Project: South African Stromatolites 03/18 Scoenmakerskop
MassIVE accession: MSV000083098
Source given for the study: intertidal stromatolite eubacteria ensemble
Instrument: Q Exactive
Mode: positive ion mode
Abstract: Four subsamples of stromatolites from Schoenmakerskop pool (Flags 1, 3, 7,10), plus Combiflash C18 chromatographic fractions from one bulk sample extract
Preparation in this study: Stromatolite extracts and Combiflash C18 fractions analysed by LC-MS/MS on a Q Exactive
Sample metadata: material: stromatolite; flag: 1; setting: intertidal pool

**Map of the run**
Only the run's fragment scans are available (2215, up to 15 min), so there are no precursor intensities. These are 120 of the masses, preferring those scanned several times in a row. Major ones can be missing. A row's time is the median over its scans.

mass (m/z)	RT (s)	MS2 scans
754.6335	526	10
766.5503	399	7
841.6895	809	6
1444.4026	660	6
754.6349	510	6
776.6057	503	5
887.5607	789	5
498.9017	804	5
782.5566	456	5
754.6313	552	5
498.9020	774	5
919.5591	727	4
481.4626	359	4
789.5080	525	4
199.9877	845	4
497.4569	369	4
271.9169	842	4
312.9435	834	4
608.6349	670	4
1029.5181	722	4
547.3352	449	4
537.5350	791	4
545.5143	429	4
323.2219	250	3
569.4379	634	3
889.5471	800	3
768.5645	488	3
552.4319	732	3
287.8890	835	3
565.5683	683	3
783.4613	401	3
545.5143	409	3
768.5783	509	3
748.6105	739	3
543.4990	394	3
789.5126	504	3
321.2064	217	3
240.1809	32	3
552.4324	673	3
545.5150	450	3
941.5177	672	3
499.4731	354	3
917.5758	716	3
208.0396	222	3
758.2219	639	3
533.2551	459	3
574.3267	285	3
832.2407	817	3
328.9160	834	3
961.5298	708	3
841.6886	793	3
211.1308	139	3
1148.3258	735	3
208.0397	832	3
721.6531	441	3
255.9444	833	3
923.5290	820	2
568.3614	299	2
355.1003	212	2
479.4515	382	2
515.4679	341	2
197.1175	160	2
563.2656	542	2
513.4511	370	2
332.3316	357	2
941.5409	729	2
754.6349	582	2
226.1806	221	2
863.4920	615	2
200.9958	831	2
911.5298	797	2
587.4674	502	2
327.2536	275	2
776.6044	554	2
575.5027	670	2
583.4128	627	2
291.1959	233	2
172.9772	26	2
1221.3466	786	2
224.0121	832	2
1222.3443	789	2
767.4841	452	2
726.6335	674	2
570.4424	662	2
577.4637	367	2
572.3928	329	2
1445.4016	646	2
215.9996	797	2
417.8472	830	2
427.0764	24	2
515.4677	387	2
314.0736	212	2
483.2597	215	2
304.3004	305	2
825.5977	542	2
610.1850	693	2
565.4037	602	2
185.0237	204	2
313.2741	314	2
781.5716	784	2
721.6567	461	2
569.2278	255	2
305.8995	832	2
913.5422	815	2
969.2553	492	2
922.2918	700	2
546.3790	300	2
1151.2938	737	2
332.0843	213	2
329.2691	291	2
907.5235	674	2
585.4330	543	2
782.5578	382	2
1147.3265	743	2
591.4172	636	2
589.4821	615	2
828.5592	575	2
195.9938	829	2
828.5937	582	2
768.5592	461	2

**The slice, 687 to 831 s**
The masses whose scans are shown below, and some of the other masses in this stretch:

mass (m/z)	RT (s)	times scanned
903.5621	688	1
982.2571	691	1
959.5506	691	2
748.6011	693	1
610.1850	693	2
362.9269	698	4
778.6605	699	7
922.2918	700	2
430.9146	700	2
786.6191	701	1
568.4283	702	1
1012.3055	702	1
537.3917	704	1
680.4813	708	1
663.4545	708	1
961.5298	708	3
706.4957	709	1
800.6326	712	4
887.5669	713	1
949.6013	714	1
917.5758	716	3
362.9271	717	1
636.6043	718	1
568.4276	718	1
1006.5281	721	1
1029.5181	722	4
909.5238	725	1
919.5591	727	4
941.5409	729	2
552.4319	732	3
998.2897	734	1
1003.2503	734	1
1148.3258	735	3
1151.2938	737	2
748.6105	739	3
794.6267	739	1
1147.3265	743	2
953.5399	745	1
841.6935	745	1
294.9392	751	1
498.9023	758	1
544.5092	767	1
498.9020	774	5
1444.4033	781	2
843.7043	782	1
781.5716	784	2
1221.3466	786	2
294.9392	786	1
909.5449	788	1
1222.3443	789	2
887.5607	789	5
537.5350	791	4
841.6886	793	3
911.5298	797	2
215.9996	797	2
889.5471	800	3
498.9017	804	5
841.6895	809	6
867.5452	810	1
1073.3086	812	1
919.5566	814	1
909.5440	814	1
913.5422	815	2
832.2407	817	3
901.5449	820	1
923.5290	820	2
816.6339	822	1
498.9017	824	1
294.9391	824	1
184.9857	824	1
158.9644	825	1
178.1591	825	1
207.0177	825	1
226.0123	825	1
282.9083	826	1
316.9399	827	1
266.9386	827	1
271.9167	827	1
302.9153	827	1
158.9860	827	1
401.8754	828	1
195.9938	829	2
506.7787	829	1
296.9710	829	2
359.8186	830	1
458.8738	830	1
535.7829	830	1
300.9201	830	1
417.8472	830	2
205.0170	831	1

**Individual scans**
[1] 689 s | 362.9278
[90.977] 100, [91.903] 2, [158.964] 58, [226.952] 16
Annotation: Reads as salt cluster ion.

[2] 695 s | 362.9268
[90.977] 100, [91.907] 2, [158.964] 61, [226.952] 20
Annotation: Reads as salt cluster ion.

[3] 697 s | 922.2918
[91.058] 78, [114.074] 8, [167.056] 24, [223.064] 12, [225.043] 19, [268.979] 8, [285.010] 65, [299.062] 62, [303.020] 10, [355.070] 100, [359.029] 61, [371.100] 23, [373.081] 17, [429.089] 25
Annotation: Reads as siloxane background ion.

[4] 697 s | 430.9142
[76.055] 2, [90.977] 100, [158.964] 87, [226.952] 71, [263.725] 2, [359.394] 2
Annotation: Reads as salt cluster ion.

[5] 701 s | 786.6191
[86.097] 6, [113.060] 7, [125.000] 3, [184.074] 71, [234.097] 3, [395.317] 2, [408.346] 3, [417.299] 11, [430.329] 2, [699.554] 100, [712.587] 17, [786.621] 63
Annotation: Small ions: 113.060 C6H9O2+, 86.097 C5H12N+. No formula scored well. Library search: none.

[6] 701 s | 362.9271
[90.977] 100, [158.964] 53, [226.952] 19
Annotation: Reads as salt cluster ion.

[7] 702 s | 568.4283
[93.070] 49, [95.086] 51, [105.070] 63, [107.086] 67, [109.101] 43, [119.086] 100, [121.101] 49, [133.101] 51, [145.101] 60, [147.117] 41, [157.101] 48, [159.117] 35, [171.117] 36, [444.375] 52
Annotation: Small ions: 171.117 C13H15+, 159.117 C12H15+, 157.101 C12H13+, 147.117 C11H15+, 145.101 C11H13+, 133.101 C10H13+, 121.101 C9H13+, 119.086 C9H11+, 109.101 C8H13+, 107.086 C8H11+, 105.070 C8H9+, 95.086 C7H11+, 93.070 C7H9+. Ranked ion formulas (unconfirmed): C36H59NO2P+, score 0.20. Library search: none.

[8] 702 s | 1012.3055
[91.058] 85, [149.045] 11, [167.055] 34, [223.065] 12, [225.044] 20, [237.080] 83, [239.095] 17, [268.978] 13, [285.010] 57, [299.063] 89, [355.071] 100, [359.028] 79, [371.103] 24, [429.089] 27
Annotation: Reads as siloxane background ion.

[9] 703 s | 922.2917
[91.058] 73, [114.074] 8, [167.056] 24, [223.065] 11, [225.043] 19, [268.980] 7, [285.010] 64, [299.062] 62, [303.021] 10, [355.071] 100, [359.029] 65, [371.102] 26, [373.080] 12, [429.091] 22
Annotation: Reads as siloxane background ion.

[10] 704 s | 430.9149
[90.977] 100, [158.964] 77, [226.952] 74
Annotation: Reads as salt cluster ion.

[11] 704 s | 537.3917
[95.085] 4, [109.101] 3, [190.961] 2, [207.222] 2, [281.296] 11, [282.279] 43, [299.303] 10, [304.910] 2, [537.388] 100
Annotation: Small ions: 109.101 C8H13+, 95.085 C7H11+. Ranked ion formulas (unconfirmed): C30H53N2O6+, score 0.14. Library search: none.

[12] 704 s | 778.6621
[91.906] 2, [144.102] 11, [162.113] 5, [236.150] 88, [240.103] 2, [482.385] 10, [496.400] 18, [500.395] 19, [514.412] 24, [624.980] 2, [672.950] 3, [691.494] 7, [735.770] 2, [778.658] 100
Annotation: Small ions: 162.113 C7H16NO3+, 144.102 C7H14NO2+. No formula scored well. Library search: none.

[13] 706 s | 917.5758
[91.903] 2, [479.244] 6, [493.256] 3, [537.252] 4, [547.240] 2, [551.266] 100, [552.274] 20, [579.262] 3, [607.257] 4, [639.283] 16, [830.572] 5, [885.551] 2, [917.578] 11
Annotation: Tentative composition C56H77N4O7+.
Fragment ions:
  917.578: C56H77N4O7+ (precursor)
  639.283: C36H39N4O7+
  551.266: C33H35N4O4+
Ranked candidates for C56H76N4O7 [M+H]+:
  0.09 C=Cc1c(C)c2cc3nc(c4c5nc(cc6[nH]c(cc1[nH]2)c(C)c6CC)C(C)=C5C(=O)OC4(OC)C(=O)OC)C(CCC(=O)OCC=C(C)CCCC(C)CCCC(C)CCCC(C)C)C3C
  0.06 C=Cc1c2[nH]c(c1C)C=C1N=C(C(=C(O)C(=O)OC)C3=NC(=CC4=NC(=C2)C(C)=C4CC)C(C)=C3C(=O)OC)C(CCC(=O)OCC=C(C)CCCC(C)CCCC(C)CCCC(C)C)C1C
  0.85 other

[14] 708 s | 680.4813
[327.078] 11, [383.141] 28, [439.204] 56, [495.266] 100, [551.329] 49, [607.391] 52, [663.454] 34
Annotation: [M+NH4]+ of C42H63O4P, probably Tris(2,4-di-tert-butylphenyl)phosphate, CC(C)(C)c1ccc(OP(=O)(Oc2ccc(C(C)(C)C)cc2C(C)(C)C)Oc2ccc(C(C)(C)C)cc2C(C)(C)C)c(C(C)(C)C)c1.
Fragment ions:
  663.454: C42H64O4P+ (NH3 lost)
  607.391: C38H56O4P+ (C4H11N lost)
  551.329: C34H48O4P+
  495.266: C30H40O4P+
  439.204: C26H32O4P+
  383.141: C22H24O4P+
  327.078: C18H16O4P+
Ranked candidates for C42H63O4P [M+NH4]+:
  0.84 Tris(2,4-di-tert-butylphenyl)phosphate, CC(C)(C)c1ccc(OP(=O)(Oc2ccc(C(C)(C)C)cc2C(C)(C)C)Oc2ccc(C(C)(C)C)cc2C(C)(C)C)c(C(C)(C)C)c1
  0.16 other

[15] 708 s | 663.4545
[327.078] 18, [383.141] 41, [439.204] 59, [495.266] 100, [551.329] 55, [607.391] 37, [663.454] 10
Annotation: Comes out with scan 14, and together they fit one molecule, C42H63O4P, as [M+NH4]+ there and [M+H]+ here. Putatively Tris(2,4-di-tert-butylphenyl)phosphate (C42H63O4P, [M+H]+): CC(C)(C)c1ccc(OP(=O)(Oc2ccc(C(C)(C)C)cc2C(C)(C)C)Oc2ccc(C(C)(C)C)cc2C(C)(C)C)c(C(C)(C)C)c1.
Fragment ions:
  663.454: C42H64O4P+ (precursor)
  607.391: C38H56O4P+ (C4H8 lost)
  551.329: C34H48O4P+
  495.266: C30H40O4P+
  439.204: C26H32O4P+
  383.141: C22H24O4P+

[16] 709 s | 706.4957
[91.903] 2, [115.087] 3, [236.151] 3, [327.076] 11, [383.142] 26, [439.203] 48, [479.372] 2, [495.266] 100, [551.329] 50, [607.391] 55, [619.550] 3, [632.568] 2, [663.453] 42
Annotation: Ranked ion formulas (unconfirmed): C46H64N3O3+, score 0.18. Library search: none.

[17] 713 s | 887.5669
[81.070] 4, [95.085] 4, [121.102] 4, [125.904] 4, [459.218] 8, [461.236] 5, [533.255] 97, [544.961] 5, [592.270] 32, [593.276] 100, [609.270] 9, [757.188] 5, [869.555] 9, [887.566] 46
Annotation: Tentative composition C55H75N4O6+.
Fragment ions:
  887.566: C55H75N4O6+ (precursor)
  609.270: C35H37N4O6+
  593.276: C35H37N4O5+
  592.270: C37H38NO6+
  533.255: C33H33N4O3+
  95.085: C7H11+

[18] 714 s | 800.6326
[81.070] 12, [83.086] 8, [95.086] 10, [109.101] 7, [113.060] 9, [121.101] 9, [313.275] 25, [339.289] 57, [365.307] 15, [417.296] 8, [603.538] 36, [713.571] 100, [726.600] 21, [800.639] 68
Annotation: Small ions: 121.101 C9H13+, 113.060 C6H9O2+, 109.101 C8H13+, 95.086 C7H11+, 83.086 C6H11+, 81.070 C6H9+. No formula scored well. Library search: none.

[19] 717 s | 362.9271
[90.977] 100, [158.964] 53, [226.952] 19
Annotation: Reads as salt cluster ion.

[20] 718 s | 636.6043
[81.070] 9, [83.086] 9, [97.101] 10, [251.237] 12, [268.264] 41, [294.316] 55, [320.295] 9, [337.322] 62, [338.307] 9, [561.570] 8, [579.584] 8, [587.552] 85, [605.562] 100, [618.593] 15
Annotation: Neutral losses: H2O to 618.593, CH5N to 605.562. Ranked ion formulas (unconfirmed): C39H78N3O3+, score 0.89. The first would be C39H77N3O3 as [M+H]+. If C39H78N3O3+: assigned product ions: 618.593 C39H76N3O2+, 605.562 C38H73N2O3+, 587.552 C38H71N2O2+, 579.584 C37H75N2O2+, 338.307 C21H40NO2+, 337.322 C21H41N2O+, 320.295 C21H38NO+, 294.316 C20H40N+, 268.264 C17H34NO+, 251.237 C17H31O+, 97.101 C7H13+, 83.086 C6H11+, 81.070 C6H9+. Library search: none.

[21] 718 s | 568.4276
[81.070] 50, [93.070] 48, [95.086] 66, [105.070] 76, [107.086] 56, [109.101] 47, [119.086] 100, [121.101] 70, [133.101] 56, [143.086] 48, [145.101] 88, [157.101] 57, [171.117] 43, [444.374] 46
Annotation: Small ions: 171.117 C13H15+, 157.101 C12H13+, 145.101 C11H13+, 143.086 C11H11+, 133.101 C10H13+, 121.101 C9H13+, 119.086 C9H11+, 109.101 C8H13+, 107.086 C8H11+, 105.070 C8H9+, 95.086 C7H11+, 93.070 C7H9+, 81.070 C6H9+. Ranked ion formulas (unconfirmed): C38H54N3O+, score 0.12. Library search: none.

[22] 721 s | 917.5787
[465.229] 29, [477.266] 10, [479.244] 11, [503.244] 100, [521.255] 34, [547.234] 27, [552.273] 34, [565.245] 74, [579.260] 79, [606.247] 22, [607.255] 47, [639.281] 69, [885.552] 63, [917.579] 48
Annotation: Tentative composition C56H77N4O7+.
Fragment ions:
  917.579: C56H77N4O7+ (precursor)
  885.552: C55H73N4O6+ (CH4O lost)
  639.281: C36H39N4O7+
  607.255: C35H35N4O6+
  579.260: C34H35N4O5+
  565.245: C33H33N4O5+
  547.234: C33H31N4O4+
  477.266: C31H33N4O+
Ranked candidates for C56H76N4O7 [M+H]+:
  0.27 C=Cc1c(C)c2cc3nc(c4c5nc(cc6[nH]c(cc1[nH]2)c(C)c6CC)C(C)=C5C(=O)OC4(OC)C(=O)OC)C(CCC(=O)OCC=C(C)CCCC(C)CCCC(C)CCCC(C)C)C3C
  0.04 C=Cc1c2[nH]c(c1C)C=C1N=C(C(=C(O)C(=O)OC)C3=NC(=CC4=NC(=C2)C(C)=C4CC)C(C)=C3C(=O)OC)C(CCC(=O)OCC=C(C)CCCC(C)CCCC(C)CCCC(C)C)C1C
  0.69 other

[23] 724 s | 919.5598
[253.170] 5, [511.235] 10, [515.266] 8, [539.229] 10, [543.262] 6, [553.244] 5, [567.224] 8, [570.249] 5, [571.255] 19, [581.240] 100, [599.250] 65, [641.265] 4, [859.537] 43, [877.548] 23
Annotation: Tentative composition C55H75N4O8+.
Fragment ions:
  877.548: C53H73N4O7+ (C2H2O lost)
  859.537: C53H71N4O6+ (C2H4O2 lost)
  599.250: C33H35N4O7+
  581.240: C33H33N4O6+
  571.255: C32H35N4O6+
  570.249: C34H36NO7+
  567.224: C32H31N4O6+
  553.244: C32H33N4O5+
  543.262: C31H35N4O5+
  539.229: C31H31N4O5+
  253.170: C17H21N2+

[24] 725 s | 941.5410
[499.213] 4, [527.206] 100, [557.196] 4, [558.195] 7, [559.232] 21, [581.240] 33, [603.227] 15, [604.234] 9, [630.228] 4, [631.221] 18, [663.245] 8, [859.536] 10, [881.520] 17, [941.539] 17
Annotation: Tentative composition C55H74N4NaO8+. Another ion of the same compound would help confirm this.
Fragment ions:
  941.539: C55H74N4NaO8+ (precursor)
  881.520: C53H70N4NaO6+ (C2H4O2 lost)
  604.234: C37H34NO7+

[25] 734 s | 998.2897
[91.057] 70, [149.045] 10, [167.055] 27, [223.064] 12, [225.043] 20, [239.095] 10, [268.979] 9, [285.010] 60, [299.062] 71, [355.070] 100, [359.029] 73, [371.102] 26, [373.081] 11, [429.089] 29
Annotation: Reads as siloxane background ion.

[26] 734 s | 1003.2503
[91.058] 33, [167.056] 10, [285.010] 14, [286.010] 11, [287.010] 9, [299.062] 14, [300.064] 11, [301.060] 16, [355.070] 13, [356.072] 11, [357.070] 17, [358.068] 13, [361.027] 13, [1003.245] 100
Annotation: Small ions: 167.056 C6H7N4O2+. No formula scored well. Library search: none.

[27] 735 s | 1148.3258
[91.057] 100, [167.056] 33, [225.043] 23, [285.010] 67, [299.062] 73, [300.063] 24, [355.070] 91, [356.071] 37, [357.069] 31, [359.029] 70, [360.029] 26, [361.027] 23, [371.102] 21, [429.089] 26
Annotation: Reads as siloxane background ion.

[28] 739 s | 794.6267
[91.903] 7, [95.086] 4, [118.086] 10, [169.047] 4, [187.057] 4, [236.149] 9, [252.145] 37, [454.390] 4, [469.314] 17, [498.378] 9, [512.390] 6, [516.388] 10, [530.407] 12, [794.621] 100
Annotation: Small ions: 118.086 C5H12NO2+, 95.086 C7H11+. No formula scored well. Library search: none.

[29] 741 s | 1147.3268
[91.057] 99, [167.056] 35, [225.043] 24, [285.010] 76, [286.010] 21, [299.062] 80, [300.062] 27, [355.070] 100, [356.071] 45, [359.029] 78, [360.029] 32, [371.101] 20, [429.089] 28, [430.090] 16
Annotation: Reads as siloxane background ion.

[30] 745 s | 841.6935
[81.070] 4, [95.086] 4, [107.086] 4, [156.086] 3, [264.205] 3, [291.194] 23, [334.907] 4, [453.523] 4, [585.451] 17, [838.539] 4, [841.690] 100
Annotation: Tentative composition C51H94NaO7+.
Fragment ions:
  841.690: C51H94NaO7+ (precursor)
  585.451: C35H62NaO5+
  291.194: C16H28NaO3+
  107.086: C8H11+
  95.086: C7H11+
  81.070: C6H9+

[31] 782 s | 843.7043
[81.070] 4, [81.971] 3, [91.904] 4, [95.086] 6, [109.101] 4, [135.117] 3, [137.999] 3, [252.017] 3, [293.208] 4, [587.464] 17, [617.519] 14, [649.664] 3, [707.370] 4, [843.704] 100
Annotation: Tentative composition C51H96NaO7+.
Fragment ions:
  843.704: C51H96NaO7+ (precursor)
  587.464: C35H64NaO5+
  293.208: C16H30NaO3+
  135.117: C10H15+
  109.101: C8H13+
  95.086: C7H11+
  81.070: C6H9+

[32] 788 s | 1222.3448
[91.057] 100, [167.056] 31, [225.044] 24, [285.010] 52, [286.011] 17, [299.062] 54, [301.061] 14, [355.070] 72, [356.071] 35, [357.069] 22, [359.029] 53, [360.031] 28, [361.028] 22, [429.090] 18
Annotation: Reads as siloxane background ion.

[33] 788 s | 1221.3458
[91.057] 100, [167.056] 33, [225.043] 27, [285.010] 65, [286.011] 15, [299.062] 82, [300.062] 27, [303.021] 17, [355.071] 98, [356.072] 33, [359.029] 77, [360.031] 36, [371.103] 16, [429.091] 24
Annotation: Reads as siloxane background ion.

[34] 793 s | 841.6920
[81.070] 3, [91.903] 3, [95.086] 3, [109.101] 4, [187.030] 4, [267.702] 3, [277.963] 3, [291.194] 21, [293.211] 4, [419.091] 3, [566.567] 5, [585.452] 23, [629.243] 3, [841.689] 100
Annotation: Tentative composition C51H94NaO7+.
Fragment ions:
  841.689: C51H94NaO7+ (precursor)
  585.452: C35H62NaO5+
  293.211: C18H29O3+
  291.194: C16H28NaO3+
  109.101: C8H13+
  95.086: C7H11+
  81.070: C6H9+

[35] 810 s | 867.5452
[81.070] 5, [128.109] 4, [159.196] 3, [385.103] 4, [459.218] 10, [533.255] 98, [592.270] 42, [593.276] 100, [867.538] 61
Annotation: Tentative composition C55H71N4O5+.
Fragment ions:
  867.538: C55H71N4O5+ (precursor)
  593.276: C35H37N4O5+
  592.270: C35H36N4O5+•
  533.255: C33H33N4O3+
  81.070: C6H9+

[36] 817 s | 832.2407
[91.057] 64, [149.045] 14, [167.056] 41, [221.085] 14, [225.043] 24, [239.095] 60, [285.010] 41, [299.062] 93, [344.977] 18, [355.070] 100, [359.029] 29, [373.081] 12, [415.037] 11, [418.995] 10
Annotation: Reads as siloxane background ion.

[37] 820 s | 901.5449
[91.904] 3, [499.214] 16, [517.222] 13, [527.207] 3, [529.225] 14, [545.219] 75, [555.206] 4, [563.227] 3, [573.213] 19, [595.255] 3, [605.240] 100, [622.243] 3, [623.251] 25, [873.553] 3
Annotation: C55H73N4O7+; most likely C55H72N4O7 as [M+H]+. No structure assigned.
Fragment ions:
  623.251: C35H35N4O7+
  605.240: C35H33N4O6+
  573.213: C34H29N4O5+
  545.219: C33H29N4O4+

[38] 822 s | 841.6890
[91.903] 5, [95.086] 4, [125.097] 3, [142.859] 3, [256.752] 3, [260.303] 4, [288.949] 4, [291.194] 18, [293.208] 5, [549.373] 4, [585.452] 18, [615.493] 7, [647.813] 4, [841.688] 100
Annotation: Small ions: 125.097 C8H13O+, 95.086 C7H11+. No formula scored well. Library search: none.

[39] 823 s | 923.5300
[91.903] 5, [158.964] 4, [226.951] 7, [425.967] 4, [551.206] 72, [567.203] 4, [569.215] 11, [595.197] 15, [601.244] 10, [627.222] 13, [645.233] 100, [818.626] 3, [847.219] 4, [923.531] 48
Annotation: Comes out with scan 37, and the two masses fit one molecule, C55H72N4O7, as [M+H]+ there and [M+Na]+ here. The ion is then C55H72N4NaO7+.
Fragment ions:
  923.531: C55H72N4NaO7+ (precursor)
  627.222: C35H32N4NaO6+
  595.197: C34H28N4NaO5+
  569.215: C33H30N4NaO4+

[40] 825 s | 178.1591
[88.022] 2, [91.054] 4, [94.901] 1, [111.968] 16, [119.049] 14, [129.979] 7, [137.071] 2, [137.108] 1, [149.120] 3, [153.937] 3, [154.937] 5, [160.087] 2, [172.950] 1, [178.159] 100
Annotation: Tentative composition C12H20N+.

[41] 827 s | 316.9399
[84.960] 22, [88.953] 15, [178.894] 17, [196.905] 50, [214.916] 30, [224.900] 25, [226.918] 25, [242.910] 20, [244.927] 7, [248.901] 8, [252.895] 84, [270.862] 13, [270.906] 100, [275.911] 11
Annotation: Reads as inorganic or metal-containing ion.

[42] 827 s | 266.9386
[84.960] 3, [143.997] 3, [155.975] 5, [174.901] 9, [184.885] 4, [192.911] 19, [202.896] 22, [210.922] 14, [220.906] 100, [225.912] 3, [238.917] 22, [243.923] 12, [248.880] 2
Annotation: Reads as inorganic or metal-containing ion.

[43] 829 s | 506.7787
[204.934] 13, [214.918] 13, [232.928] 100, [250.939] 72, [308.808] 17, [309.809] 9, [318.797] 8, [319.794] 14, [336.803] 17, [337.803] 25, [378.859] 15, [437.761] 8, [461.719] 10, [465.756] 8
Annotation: Reads as inorganic or metal-containing ion.

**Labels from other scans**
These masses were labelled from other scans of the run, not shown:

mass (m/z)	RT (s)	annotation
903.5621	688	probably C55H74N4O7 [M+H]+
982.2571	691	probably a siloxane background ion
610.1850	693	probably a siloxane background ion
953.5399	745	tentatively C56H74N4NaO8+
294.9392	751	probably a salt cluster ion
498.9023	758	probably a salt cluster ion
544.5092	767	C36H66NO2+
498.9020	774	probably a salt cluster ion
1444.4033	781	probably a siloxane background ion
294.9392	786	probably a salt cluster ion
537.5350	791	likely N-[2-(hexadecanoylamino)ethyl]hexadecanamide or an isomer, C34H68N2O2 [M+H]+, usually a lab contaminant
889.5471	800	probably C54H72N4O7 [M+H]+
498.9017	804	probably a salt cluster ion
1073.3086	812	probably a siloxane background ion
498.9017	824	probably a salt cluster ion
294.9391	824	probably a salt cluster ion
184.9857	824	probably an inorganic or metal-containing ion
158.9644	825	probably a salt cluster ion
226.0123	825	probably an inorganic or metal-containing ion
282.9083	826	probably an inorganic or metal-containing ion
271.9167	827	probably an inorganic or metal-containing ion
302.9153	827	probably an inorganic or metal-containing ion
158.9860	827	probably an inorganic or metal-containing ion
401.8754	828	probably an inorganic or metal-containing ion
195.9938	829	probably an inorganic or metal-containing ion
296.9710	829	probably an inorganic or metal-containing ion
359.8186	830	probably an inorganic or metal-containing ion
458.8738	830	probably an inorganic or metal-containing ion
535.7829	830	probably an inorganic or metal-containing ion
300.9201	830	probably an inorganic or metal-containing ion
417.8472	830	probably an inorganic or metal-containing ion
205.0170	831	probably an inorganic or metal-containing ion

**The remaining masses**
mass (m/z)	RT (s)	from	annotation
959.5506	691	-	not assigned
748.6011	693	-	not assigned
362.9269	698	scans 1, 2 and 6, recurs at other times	probably a salt cluster ion (perhaps background, or a peak's tail)
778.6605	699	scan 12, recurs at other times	not assigned (perhaps background, or a peak's tail)
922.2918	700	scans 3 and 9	probably a siloxane background ion
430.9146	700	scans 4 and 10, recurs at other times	probably a salt cluster ion (perhaps background, or a peak's tail)
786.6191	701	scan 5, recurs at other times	not assigned (perhaps background, or a peak's tail)
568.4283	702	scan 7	not assigned
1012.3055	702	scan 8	probably a siloxane background ion
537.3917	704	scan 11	not assigned
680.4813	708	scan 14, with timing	probably [M+NH4]+ of the molecule that gives 663.4545 (putatively Tris(2,4-di-tert-butylphenyl)phosphate), usually a lab contaminant
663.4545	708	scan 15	putatively Tris(2,4-di-tert-butylphenyl)phosphate, C42H63O4P [M+H]+, usually a lab contaminant
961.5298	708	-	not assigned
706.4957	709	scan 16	not assigned
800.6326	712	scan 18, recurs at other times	not assigned (perhaps background, or a peak's tail)
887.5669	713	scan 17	tentatively C55H75N4O6+
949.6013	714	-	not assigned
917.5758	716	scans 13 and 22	tentatively C56H77N4O7+
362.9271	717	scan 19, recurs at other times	probably a salt cluster ion (perhaps background, or a peak's tail)
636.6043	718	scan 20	not assigned
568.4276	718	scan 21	not assigned
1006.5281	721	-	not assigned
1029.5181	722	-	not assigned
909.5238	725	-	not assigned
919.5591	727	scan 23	tentatively C55H75N4O8+
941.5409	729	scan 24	tentatively C55H74N4NaO8+
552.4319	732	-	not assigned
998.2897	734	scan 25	probably a siloxane background ion
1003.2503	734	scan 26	not assigned
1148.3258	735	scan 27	probably a siloxane background ion
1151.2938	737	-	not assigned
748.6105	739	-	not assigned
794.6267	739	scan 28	not assigned
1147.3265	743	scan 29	probably a siloxane background ion
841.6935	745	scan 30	tentatively C51H94NaO7+
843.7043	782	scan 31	tentatively C51H96NaO7+
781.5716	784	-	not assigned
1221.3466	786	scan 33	probably a siloxane background ion
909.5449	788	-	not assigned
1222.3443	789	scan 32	probably a siloxane background ion
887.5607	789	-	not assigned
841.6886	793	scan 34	tentatively C51H94NaO7+
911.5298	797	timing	probably [M+Na]+ of the molecule that gives 889.5471 (C54H72N4O7)
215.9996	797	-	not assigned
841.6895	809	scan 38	not assigned
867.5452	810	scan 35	tentatively C55H71N4O5+
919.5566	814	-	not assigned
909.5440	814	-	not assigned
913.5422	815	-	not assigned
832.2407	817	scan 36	probably a siloxane background ion
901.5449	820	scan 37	probably C55H72N4O7 [M+H]+
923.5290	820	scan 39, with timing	probably [M+Na]+ of the molecule that gives 901.5449 (C55H72N4O7)
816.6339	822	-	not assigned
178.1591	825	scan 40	tentatively C12H20N+
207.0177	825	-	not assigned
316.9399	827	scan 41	probably an inorganic or metal-containing ion
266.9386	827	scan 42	probably an inorganic or metal-containing ion
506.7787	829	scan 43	probably an inorganic or metal-containing ion

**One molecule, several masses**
- At 708 s, 2 masses probably come from one molecule, putatively Tris(2,4-di-tert-butylphenyl)phosphate (C42H63O4P), usually a lab contaminant: 663.4545 [M+H]+ and 680.4813 [M+NH4]+.
- At 800 s, 2 masses probably come from one molecule, C54H72N4O7: 889.5471 [M+H]+ and 911.5298 [M+Na]+.
- At 820 s, 2 masses probably come from one molecule, C55H72N4O7: 901.5449 [M+H]+ and 923.5290 [M+Na]+.